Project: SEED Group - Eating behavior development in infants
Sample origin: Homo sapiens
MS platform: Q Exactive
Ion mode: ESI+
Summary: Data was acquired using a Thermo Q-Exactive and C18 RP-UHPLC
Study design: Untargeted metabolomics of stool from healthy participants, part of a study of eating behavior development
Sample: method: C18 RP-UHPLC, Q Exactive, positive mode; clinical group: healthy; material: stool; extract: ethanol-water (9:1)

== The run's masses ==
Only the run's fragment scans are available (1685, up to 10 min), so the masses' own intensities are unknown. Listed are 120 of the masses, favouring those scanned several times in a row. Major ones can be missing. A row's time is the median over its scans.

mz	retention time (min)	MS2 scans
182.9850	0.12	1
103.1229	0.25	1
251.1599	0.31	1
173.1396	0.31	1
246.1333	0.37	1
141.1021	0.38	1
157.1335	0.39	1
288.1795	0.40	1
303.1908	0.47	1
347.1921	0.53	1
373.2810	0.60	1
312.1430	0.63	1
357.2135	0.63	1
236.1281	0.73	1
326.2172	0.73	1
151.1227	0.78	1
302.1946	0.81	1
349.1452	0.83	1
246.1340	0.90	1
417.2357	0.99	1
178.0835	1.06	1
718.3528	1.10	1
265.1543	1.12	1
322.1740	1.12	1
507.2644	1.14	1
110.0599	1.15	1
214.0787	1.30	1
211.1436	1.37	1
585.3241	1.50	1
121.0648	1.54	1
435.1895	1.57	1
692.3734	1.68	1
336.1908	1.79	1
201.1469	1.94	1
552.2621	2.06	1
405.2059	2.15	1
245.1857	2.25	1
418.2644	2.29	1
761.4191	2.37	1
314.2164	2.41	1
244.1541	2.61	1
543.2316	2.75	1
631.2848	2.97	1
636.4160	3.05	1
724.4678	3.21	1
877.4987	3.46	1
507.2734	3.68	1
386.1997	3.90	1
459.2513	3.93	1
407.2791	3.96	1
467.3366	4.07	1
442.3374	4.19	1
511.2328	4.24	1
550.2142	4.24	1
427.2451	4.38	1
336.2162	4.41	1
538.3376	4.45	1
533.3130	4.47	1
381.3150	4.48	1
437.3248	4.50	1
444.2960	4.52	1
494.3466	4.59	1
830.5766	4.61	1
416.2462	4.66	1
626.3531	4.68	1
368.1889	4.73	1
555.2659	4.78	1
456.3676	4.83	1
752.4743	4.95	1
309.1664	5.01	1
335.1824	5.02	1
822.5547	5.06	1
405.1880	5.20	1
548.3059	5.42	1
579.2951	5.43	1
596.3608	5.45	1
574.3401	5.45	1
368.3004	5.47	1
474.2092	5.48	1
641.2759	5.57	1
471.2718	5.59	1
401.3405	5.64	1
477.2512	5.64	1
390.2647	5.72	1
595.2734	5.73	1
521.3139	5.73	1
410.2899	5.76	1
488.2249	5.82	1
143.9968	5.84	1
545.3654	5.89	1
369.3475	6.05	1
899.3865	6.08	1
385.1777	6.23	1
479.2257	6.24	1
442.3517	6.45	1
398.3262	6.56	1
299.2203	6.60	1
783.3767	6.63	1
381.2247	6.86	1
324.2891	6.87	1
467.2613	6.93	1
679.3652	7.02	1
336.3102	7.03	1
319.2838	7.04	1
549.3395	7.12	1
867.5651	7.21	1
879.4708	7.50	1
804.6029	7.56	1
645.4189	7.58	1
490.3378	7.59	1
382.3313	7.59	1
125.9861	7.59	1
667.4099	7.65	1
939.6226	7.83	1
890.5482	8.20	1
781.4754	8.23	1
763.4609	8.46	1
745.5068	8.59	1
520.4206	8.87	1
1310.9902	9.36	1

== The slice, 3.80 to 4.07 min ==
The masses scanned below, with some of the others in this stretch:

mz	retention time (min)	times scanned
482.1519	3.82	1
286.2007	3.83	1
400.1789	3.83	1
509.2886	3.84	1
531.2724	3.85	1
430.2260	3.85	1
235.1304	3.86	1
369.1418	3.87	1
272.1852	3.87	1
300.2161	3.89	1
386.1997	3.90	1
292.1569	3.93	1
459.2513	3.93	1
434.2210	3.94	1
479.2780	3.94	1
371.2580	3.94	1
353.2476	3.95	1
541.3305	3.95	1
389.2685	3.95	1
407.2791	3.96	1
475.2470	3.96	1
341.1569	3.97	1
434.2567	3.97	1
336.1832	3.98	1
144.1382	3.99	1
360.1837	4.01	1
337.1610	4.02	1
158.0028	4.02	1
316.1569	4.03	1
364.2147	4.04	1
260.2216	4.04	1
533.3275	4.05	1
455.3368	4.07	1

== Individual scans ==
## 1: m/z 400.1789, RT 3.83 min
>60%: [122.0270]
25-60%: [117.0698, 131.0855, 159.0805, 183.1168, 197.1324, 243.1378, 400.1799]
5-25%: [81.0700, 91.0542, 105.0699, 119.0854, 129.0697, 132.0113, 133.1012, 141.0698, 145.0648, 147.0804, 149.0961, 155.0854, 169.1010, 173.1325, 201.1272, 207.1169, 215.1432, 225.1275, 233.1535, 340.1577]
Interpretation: Ion formula probably C19H30NO6S+. Confidence 0.57.
Annotated peaks: 400.1799: C19H30NO6S+ precursor; 340.1577: C17H26NO4S+ (loss of C2H4O2); 243.1378: C16H19O2+; 233.1535: C15H21O2+; 225.1275: C16H17O+; 215.1432: C15H19O+; 207.1169: C16H15+; 201.1272: C14H17O+; 197.1324: C15H17+; 183.1168: C14H15+; 173.1325: C13H17+; 169.1010: C13H13+; 159.0805: C11H11O+; 155.0854: C12H11+; 149.0961: C10H13O+; 147.0804: C10H11O+; 145.0648: C10H9O+; 141.0698: C11H9+; 133.1012: C10H13+; 132.0113: C4H6NO2S+; 131.0855: C10H11+; 129.0697: C10H9+; 122.0270: C3H8NO2S+; 119.0854: C9H11+; 117.0698: C9H9+; 105.0699: C8H9+; 91.0542: C7H7+; 81.0700: C6H9+

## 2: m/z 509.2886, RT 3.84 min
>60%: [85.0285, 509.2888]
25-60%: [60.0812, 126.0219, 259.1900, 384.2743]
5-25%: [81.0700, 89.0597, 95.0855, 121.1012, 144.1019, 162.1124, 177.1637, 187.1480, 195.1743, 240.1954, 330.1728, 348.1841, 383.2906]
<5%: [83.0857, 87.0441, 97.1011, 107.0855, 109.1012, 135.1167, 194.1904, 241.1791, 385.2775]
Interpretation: C23H45N2O8S+; most likely C23H44N2O8S as [M+H]+. No structure assigned. Confidence 0.97. Likely class: Fatty Acyls.
Candidates for C23H44N2O8S [M+H]+, with the chance of each: C[N+](C)(C)CC(CC(=O)[O-])OC(=O)CCCCCCCCCCCCC(=O)NCCS(=O)(=O)O (in silico) (0.22); something else (0.78)
Annotated peaks: 509.2888: C23H45N2O8S+ precursor; 384.2743: C21H38NO5+; 383.2906: C21H39N2O4+; 348.1841: C16H30NO5S+; 330.1728: C16H28NO4S+; 259.1900: C14H27O4+; 240.1954: C14H26NO2+; 195.1743: C13H23O+; 187.1480: C14H19+; 177.1637: C13H21+; 162.1124: C7H16NO3+; 144.1019: C7H14NO2+; 135.1167: C10H15+; 126.0219: C2H8NO3S+; 109.1012: C8H13+; 107.0855: C8H11+; 95.0855: C7H11+; 89.0597: C4H9O2+; 85.0285: C4H5O2+; 81.0700: C6H9+; 60.0812: C3H10N+

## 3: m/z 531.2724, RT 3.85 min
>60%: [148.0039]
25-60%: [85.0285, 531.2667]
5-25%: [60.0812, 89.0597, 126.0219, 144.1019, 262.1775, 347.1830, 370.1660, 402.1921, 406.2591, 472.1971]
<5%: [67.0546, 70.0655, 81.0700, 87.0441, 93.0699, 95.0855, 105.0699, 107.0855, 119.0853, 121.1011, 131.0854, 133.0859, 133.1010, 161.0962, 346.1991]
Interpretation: Appears at about the same time as scan 2, and together they fit one molecule, C23H44N2O8S, as [M+H]+ there and [M+Na]+ here. So this ion is probably C23H44N2NaO8S+.
Annotated peaks: 531.2667: C23H44N2NaO8S+ precursor; 472.1971: C20H35NNaO8S+ (loss of C3H9N); 402.1921: C17H33NNaO6S+; 370.1660: C16H29NNaO5S+; 262.1775: C14H25NNaO2+; 144.1019: C7H14NO2+; 133.0859: C6H13O3+; 126.0219: C2H8NO3S+; 119.0853: C9H11+; 95.0855: C7H11+; 93.0699: C7H9+; 89.0597: C4H9O2+; 85.0285: C4H5O2+; 81.0700: C6H9+; 60.0812: C3H10N+

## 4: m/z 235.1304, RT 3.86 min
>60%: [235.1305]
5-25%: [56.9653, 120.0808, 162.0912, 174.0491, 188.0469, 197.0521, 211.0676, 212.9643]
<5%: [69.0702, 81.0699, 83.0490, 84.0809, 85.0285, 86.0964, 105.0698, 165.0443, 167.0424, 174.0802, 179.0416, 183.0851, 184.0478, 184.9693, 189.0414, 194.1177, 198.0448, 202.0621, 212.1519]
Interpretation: Low-mass fragments fit 86.0964 C5H12N+, 85.0285 C4H5O2+, 84.0809 C5H10N+, 83.0490 C5H7O+, 81.0699 C6H9+, 69.0702 C5H9+. No formula scored well. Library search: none.

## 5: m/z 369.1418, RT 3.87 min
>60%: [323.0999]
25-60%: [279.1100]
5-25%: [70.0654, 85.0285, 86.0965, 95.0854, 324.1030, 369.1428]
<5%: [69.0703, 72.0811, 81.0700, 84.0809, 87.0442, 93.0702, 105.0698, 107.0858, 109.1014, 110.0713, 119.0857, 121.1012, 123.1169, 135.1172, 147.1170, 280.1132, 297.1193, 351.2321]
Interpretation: Mass differences fit C2H6O to 323.0999. Low-mass fragments fit 95.0854 C7H11+, 86.0965 C5H12N+, 85.0285 C4H5O2+, 70.0654 C4H8N+. Formula candidates: C18H20F3N2O3+, score 0.08. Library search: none.

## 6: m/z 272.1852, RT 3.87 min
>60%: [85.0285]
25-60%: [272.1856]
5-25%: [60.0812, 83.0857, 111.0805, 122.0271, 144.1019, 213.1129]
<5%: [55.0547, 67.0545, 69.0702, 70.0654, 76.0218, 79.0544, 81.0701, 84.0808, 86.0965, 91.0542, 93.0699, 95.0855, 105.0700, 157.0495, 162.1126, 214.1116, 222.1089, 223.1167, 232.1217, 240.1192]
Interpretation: Fragments are those of a acylcarnitine. Mass fits CAR 7:1, C14H25NO4, as [M+H]+.
Annotated peaks: 272.1856: C14H26NO4+ precursor; 213.1129: C11H17O4+ (loss of C3H9N); 162.1126: C7H16NO3+; 144.1019: C7H14NO2+; 111.0805: C7H11O+; 85.0285: C4H5O2+; 83.0857: C6H11+; 81.0701: C6H9+; 60.0812: C3H10N+

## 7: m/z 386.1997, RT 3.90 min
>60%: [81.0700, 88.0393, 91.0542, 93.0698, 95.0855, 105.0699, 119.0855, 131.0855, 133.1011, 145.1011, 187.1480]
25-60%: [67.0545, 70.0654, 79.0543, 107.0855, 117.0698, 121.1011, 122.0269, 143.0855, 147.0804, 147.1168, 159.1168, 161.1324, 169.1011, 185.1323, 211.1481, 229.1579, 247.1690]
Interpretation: C19H32NO5S+; most likely C19H31NO5S as [M+H]+. No structure assigned. Confidence 0.75.
Candidates for C19H31NO5S [M+H]+, with the chance of each: CC1CCCC=CC2CCCC2C(O)C(SCC(N)C(=O)O)CC(=O)O1 (in silico) (0.15); something else (0.85)
Annotated peaks: 247.1690: C16H23O2+; 229.1579: C16H21O+; 211.1481: C16H19+; 187.1480: C14H19+; 185.1323: C14H17+; 169.1011: C13H13+; 161.1324: C12H17+; 159.1168: C12H15+; 147.1168: C11H15+; 147.0804: C10H11O+; 145.1011: C11H13+; 143.0855: C11H11+; 133.1011: C10H13+; 131.0855: C10H11+; 122.0269: C3H8NO2S+; 119.0855: C9H11+; 117.0698: C9H9+; 107.0855: C8H11+; 105.0699: C8H9+; 95.0855: C7H11+; 93.0698: C7H9+; 91.0542: C7H7+; 88.0393: C3H6NO2+; 81.0700: C6H9+; 79.0543: C6H7+; 70.0654: C4H8N+; 67.0545: C5H7+

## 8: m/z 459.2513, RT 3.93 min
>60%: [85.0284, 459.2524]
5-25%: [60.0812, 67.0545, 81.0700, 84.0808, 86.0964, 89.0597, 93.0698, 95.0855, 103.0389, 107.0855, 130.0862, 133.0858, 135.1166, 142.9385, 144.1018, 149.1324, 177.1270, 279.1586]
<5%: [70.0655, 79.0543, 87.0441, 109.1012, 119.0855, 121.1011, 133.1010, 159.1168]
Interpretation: Low-mass fragments fit 149.1324 C11H17+, 144.1018 C7H14NO2+, 135.1166 C10H15+, 133.0858 C6H13O3+, 130.0862 C6H12NO2+, 107.0855 C8H11+, 103.0389 C4H7O3+, 95.0855 C7H11+, 93.0698 C7H9+, 89.0597 C4H9O2+, 86.0964 C5H12N+, 85.0284 C4H5O2+, 84.0808 C5H10N+, 81.0700 C6H9+, 67.0545 C5H7+, 60.0812 C3H10N+. Formula candidates: C22H39N2O6S+, score 0.17. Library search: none.

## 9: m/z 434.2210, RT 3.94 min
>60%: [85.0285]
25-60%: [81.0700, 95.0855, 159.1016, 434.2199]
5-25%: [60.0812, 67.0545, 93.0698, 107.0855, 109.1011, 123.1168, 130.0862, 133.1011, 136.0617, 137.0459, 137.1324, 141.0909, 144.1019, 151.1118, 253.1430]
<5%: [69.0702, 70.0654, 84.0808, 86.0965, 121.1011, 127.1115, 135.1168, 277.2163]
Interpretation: Low-mass fragments fit 159.1016 C8H15O3+, 151.1118 C10H15O+, 144.1019 C7H14NO2+, 141.0909 C8H13O2+, 137.1324 C10H17+, 137.0459 C5H5N4O+, 136.0617 C5H6N5+, 133.1011 C10H13+, 130.0862 C6H12NO2+, 123.1168 C9H15+, 109.1011 C8H13+, 107.0855 C8H11+, 95.0855 C7H11+, 93.0698 C7H9+, 85.0285 C4H5O2+, 81.0700 C6H9+, 67.0545 C5H7+, 60.0812 C3H10N+. Formula candidates: C20H36NO7S+, score 0.20. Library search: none.

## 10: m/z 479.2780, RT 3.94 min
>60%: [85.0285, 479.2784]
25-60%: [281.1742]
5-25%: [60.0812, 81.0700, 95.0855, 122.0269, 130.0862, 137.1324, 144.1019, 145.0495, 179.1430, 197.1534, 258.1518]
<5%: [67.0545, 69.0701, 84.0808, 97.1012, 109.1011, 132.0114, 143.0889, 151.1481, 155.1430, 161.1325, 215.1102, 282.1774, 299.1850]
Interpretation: Low-mass fragments fit 145.0495 C6H9O4+, 144.1019 C7H14NO2+, 137.1324 C10H17+, 130.0862 C6H12NO2+, 95.0855 C7H11+, 85.0285 C4H5O2+, 81.0700 C6H9+, 60.0812 C3H10N+. Formula candidates: C22H43N2O7S+, score 0.14. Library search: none.

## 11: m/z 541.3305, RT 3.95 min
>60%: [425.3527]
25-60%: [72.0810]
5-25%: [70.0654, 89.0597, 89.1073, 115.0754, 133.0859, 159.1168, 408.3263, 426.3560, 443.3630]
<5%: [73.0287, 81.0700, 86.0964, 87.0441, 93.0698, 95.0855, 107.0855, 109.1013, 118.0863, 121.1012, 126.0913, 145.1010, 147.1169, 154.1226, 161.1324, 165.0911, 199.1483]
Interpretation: Low-mass fragments fit 159.1168 C12H15+, 133.0859 C6H13O3+, 115.0754 C6H11O2+, 89.1073 C4H13N2+, 89.0597 C4H9O2+, 72.0810 C4H10N+, 70.0654 C4H8N+. No formula scored well. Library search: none.

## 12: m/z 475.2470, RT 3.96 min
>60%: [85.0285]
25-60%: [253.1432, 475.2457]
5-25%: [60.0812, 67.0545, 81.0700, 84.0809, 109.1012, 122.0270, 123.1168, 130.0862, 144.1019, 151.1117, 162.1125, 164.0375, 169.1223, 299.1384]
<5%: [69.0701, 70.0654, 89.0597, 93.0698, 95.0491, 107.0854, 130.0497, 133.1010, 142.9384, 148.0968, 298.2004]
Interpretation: C22H39N2O7S+; most likely C22H38N2O7S as [M+H]+. No structure assigned. Confidence 0.78.
Candidates for C22H38N2O7S [M+H]+, with the chance of each: CCCCCC=CC(CC(=O)OC(CC(=O)[O-])C[N+](C)(C)C)SCC(NC(C)=O)C(=O)O (in silico) (0.15); something else (0.85)
Annotated peaks: 475.2457: C22H39N2O7S+ precursor; 298.2004: C16H28NO4+; 253.1432: C14H21O4+; 169.1223: C10H17O2+; 164.0375: C5H10NO3S+; 162.1125: C7H16NO3+; 151.1117: C10H15O+; 144.1019: C7H14NO2+; 133.1010: C10H13+; 130.0862: C6H12NO2+; 123.1168: C9H15+; 122.0270: C3H8NO2S+; 109.1012: C8H13+; 95.0491: C6H7O+; 85.0285: C4H5O2+; 84.0809: C5H10N+; 81.0700: C6H9+; 67.0545: C5H7+; 60.0812: C3H10N+

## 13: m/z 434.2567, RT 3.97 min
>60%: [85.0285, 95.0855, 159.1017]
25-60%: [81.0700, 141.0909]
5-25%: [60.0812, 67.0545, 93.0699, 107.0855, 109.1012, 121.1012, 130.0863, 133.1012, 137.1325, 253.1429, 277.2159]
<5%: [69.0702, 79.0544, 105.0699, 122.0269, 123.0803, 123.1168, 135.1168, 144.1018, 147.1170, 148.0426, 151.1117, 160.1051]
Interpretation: Ion formula probably C21H40NO6S+. Confidence 0.78.
Annotated peaks: 277.2159: C18H29O2+; 253.1429: C14H21O4+; 159.1017: C8H15O3+; 148.0426: C5H10NO2S+; 141.0909: C8H13O2+; 137.1325: C10H17+; 135.1168: C10H15+; 133.1012: C10H13+; 130.0863: C6H12NO2+; 123.1168: C9H15+; 122.0269: C3H8NO2S+; 109.1012: C8H13+; 107.0855: C8H11+; 95.0855: C7H11+; 93.0699: C7H9+; 85.0285: C4H5O2+; 81.0700: C6H9+; 79.0544: C6H7+; 67.0545: C5H7+; 60.0812: C3H10N+

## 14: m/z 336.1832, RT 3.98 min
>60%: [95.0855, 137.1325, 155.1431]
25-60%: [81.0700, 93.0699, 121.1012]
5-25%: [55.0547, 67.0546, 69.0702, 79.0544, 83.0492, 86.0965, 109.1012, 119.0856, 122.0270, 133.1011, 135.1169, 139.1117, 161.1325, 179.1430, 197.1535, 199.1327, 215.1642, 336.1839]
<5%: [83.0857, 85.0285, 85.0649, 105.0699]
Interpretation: Formula candidates: C15H30NO5S+, score 0.69; C18H27ClN3O+, score 0.31. Assuming C15H30NO5S+: fragments: 215.1642 C12H23O3+, 199.1327 C11H19O3+, 197.1535 C12H21O2+, 179.1430 C12H19O+, 161.1325 C12H17+, 155.1431 C10H19O+, 139.1117 C9H15O+, 137.1325 C10H17+, 135.1169 C10H15+, 133.1011 C10H13+, 122.0270 C3H8NO2S+, 119.0856 C9H11+, 109.1012 C8H13+, 105.0699 C8H9+, 95.0855 C7H11+, 93.0699 C7H9+, 86.0965 C5H12N+, 85.0649 C5H9O+, 85.0285 C4H5O2+, 83.0857 C6H11+, 83.0492 C5H7O+, 81.0700 C6H9+, 79.0544 C6H7+, 69.0702 C5H9+, 67.0546 C5H7+, 55.0547 C4H7+. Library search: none.

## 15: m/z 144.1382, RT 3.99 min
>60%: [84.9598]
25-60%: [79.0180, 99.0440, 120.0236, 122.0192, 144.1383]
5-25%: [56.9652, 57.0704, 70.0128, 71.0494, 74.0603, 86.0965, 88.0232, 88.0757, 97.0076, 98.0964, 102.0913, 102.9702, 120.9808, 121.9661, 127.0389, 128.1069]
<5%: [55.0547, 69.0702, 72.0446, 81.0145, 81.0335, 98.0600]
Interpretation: C8H18NO+; most likely C8H17NO as [M+H]+. No structure assigned. Some main peaks are unassigned, so the spectrum may be mixed.

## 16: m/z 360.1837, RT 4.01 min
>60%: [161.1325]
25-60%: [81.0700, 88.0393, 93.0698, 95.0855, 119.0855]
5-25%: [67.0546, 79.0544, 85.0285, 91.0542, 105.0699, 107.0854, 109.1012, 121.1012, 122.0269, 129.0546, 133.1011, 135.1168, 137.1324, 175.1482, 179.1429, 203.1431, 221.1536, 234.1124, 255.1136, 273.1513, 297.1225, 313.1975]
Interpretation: Ion formula C17H30NO5S+; adduct and structure open. Confidence 0.92.
Annotated peaks: 273.1513: C14H25O3S+ (loss of C3H5NO2); 221.1536: C14H21O2+; 203.1431: C14H19O+; 179.1429: C12H19O+; 175.1482: C13H19+; 161.1325: C12H17+; 137.1324: C10H17+; 135.1168: C10H15+; 133.1011: C10H13+; 129.0546: C6H9O3+; 122.0269: C3H8NO2S+; 119.0855: C9H11+; 109.1012: C8H13+; 107.0854: C8H11+; 105.0699: C8H9+; 95.0855: C7H11+; 93.0698: C7H9+; 91.0542: C7H7+; 88.0393: C3H6NO2+; 85.0285: C4H5O2+; 81.0700: C6H9+; 79.0544: C6H7+; 67.0546: C5H7+

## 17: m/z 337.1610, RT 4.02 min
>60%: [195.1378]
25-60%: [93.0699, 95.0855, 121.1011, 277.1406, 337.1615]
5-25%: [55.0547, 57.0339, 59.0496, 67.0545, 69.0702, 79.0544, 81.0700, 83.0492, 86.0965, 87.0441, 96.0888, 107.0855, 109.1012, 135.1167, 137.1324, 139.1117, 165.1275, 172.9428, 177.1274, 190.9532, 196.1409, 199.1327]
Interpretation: Mass differences fit C2H4O2 to 277.1406. Low-mass fragments fit 165.1275 C11H17O+, 139.1117 C9H15O+, 137.1324 C10H17+, 135.1167 C10H15+, 109.1012 C8H13+, 107.0855 C8H11+, 95.0855 C7H11+, 93.0699 C7H9+, 87.0441 C4H7O2+, 86.0965 C5H12N+, 83.0492 C5H7O+, 81.0700 C6H9+, 79.0544 C6H7+, 69.0702 C5H9+, 67.0545 C5H7+, 59.0496 C3H7O+, 57.0339 C3H5O+, 55.0547 C4H7+. Formula candidates: C14H29N2O3S2+, score 0.12. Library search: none.

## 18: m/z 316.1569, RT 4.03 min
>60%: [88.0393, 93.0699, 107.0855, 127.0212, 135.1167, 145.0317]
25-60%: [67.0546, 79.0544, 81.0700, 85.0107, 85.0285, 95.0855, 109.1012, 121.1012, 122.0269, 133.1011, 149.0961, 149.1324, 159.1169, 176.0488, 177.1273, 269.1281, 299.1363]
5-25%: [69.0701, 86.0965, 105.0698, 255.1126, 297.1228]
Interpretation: Ion formula probably C15H26NO4S+. This scan alone may not settle the call. Confidence 0.78.
Annotated peaks: 177.1273: C12H17O+; 159.1169: C12H15+; 149.1324: C11H17+; 149.0961: C10H13O+; 145.0317: C6H9O2S+; 135.1167: C10H15+; 133.1011: C10H13+; 127.0212: C6H7OS+; 122.0269: C3H8NO2S+; 109.1012: C8H13+; 107.0855: C8H11+; 105.0698: C8H9+; 95.0855: C7H11+; 93.0699: C7H9+; 88.0393: C3H6NO2+; 86.0965: C5H12N+; 85.0285: C4H5O2+; 85.0107: C4H5S+; 81.0700: C6H9+; 79.0544: C6H7+; 69.0701: C5H9+; 67.0546: C5H7+

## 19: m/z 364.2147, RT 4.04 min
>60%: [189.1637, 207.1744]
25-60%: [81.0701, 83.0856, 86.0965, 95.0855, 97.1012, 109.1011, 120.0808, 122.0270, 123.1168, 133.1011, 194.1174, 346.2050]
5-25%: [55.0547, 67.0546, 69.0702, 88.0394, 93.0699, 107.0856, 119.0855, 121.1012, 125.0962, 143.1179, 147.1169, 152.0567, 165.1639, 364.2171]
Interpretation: C17H34NO5S+; most likely C17H33NO5S as [M+H]+. No structure assigned. Confidence 0.95.
Annotated peaks: 364.2171: C17H34NO5S+ precursor; 346.2050: C17H32NO4S+ (loss of H2O); 207.1744: C14H23O+; 194.1174: C11H16NO2+; 189.1637: C14H21+; 165.1639: C12H21+; 147.1169: C11H15+; 133.1011: C10H13+; 125.0962: C8H13O+; 123.1168: C9H15+; 122.0270: C3H8NO2S+; 120.0808: C8H10N+; 119.0855: C9H11+; 109.1011: C8H13+; 107.0856: C8H11+; 97.1012: C7H13+; 95.0855: C7H11+; 93.0699: C7H9+; 88.0394: C3H6NO2+; 86.0965: C5H12N+; 83.0856: C6H11+; 81.0701: C6H9+; 69.0702: C5H9+; 67.0546: C5H7+; 55.0547: C4H7+

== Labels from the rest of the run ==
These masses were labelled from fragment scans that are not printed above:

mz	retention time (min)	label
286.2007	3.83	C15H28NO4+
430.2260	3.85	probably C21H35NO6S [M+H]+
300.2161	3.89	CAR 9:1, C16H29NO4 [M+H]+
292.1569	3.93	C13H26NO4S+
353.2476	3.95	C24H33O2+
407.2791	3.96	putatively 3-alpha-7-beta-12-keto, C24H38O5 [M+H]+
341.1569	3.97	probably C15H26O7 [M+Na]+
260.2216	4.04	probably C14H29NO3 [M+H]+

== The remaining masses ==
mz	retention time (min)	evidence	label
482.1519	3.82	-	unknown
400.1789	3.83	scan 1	tentatively C19H30NO6S+
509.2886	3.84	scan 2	probably C23H44N2O8S [M+H]+
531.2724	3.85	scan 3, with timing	probably [M+Na]+ of the molecule that gives 509.2886 (C23H44N2O8S)
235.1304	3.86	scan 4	unknown
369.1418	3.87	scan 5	unknown
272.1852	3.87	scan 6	CAR 7:1, C14H25NO4 [M+H]+
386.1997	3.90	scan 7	probably C19H31NO5S [M+H]+
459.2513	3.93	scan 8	unknown
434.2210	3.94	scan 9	unknown
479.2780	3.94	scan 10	unknown
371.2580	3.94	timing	probably [M+H-2H2O]+ of the molecule that gives 407.2791 (putatively 3-alpha-7-beta-12-keto)
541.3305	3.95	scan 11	unknown
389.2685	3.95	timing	probably [M+H-H2O]+ of the molecule that gives 407.2791 (putatively 3-alpha-7-beta-12-keto)
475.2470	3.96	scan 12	probably C22H38N2O7S [M+H]+
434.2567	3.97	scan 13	tentatively C21H40NO6S+
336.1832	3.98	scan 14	unknown
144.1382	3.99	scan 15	probably C8H17NO [M+H]+ (the spectrum may be mixed)
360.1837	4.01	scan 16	C17H30NO5S+
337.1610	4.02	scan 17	unknown
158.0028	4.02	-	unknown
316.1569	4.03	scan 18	tentatively C15H26NO4S+
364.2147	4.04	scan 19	probably C17H33NO5S [M+H]+
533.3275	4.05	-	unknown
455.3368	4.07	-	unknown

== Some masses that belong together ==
- At 3.84 min, 2 masses probably come from one molecule, C23H44N2O8S: 509.2886 [M+H]+ and 531.2724 [M+Na]+.
- At 3.96 min, 3 masses probably come from one molecule, putatively 3-alpha-7-beta-12-keto (C24H38O5): 407.2791 [M+H]+, 389.2685 [M+H-H2O]+ and 371.2580 [M+H-2H2O]+.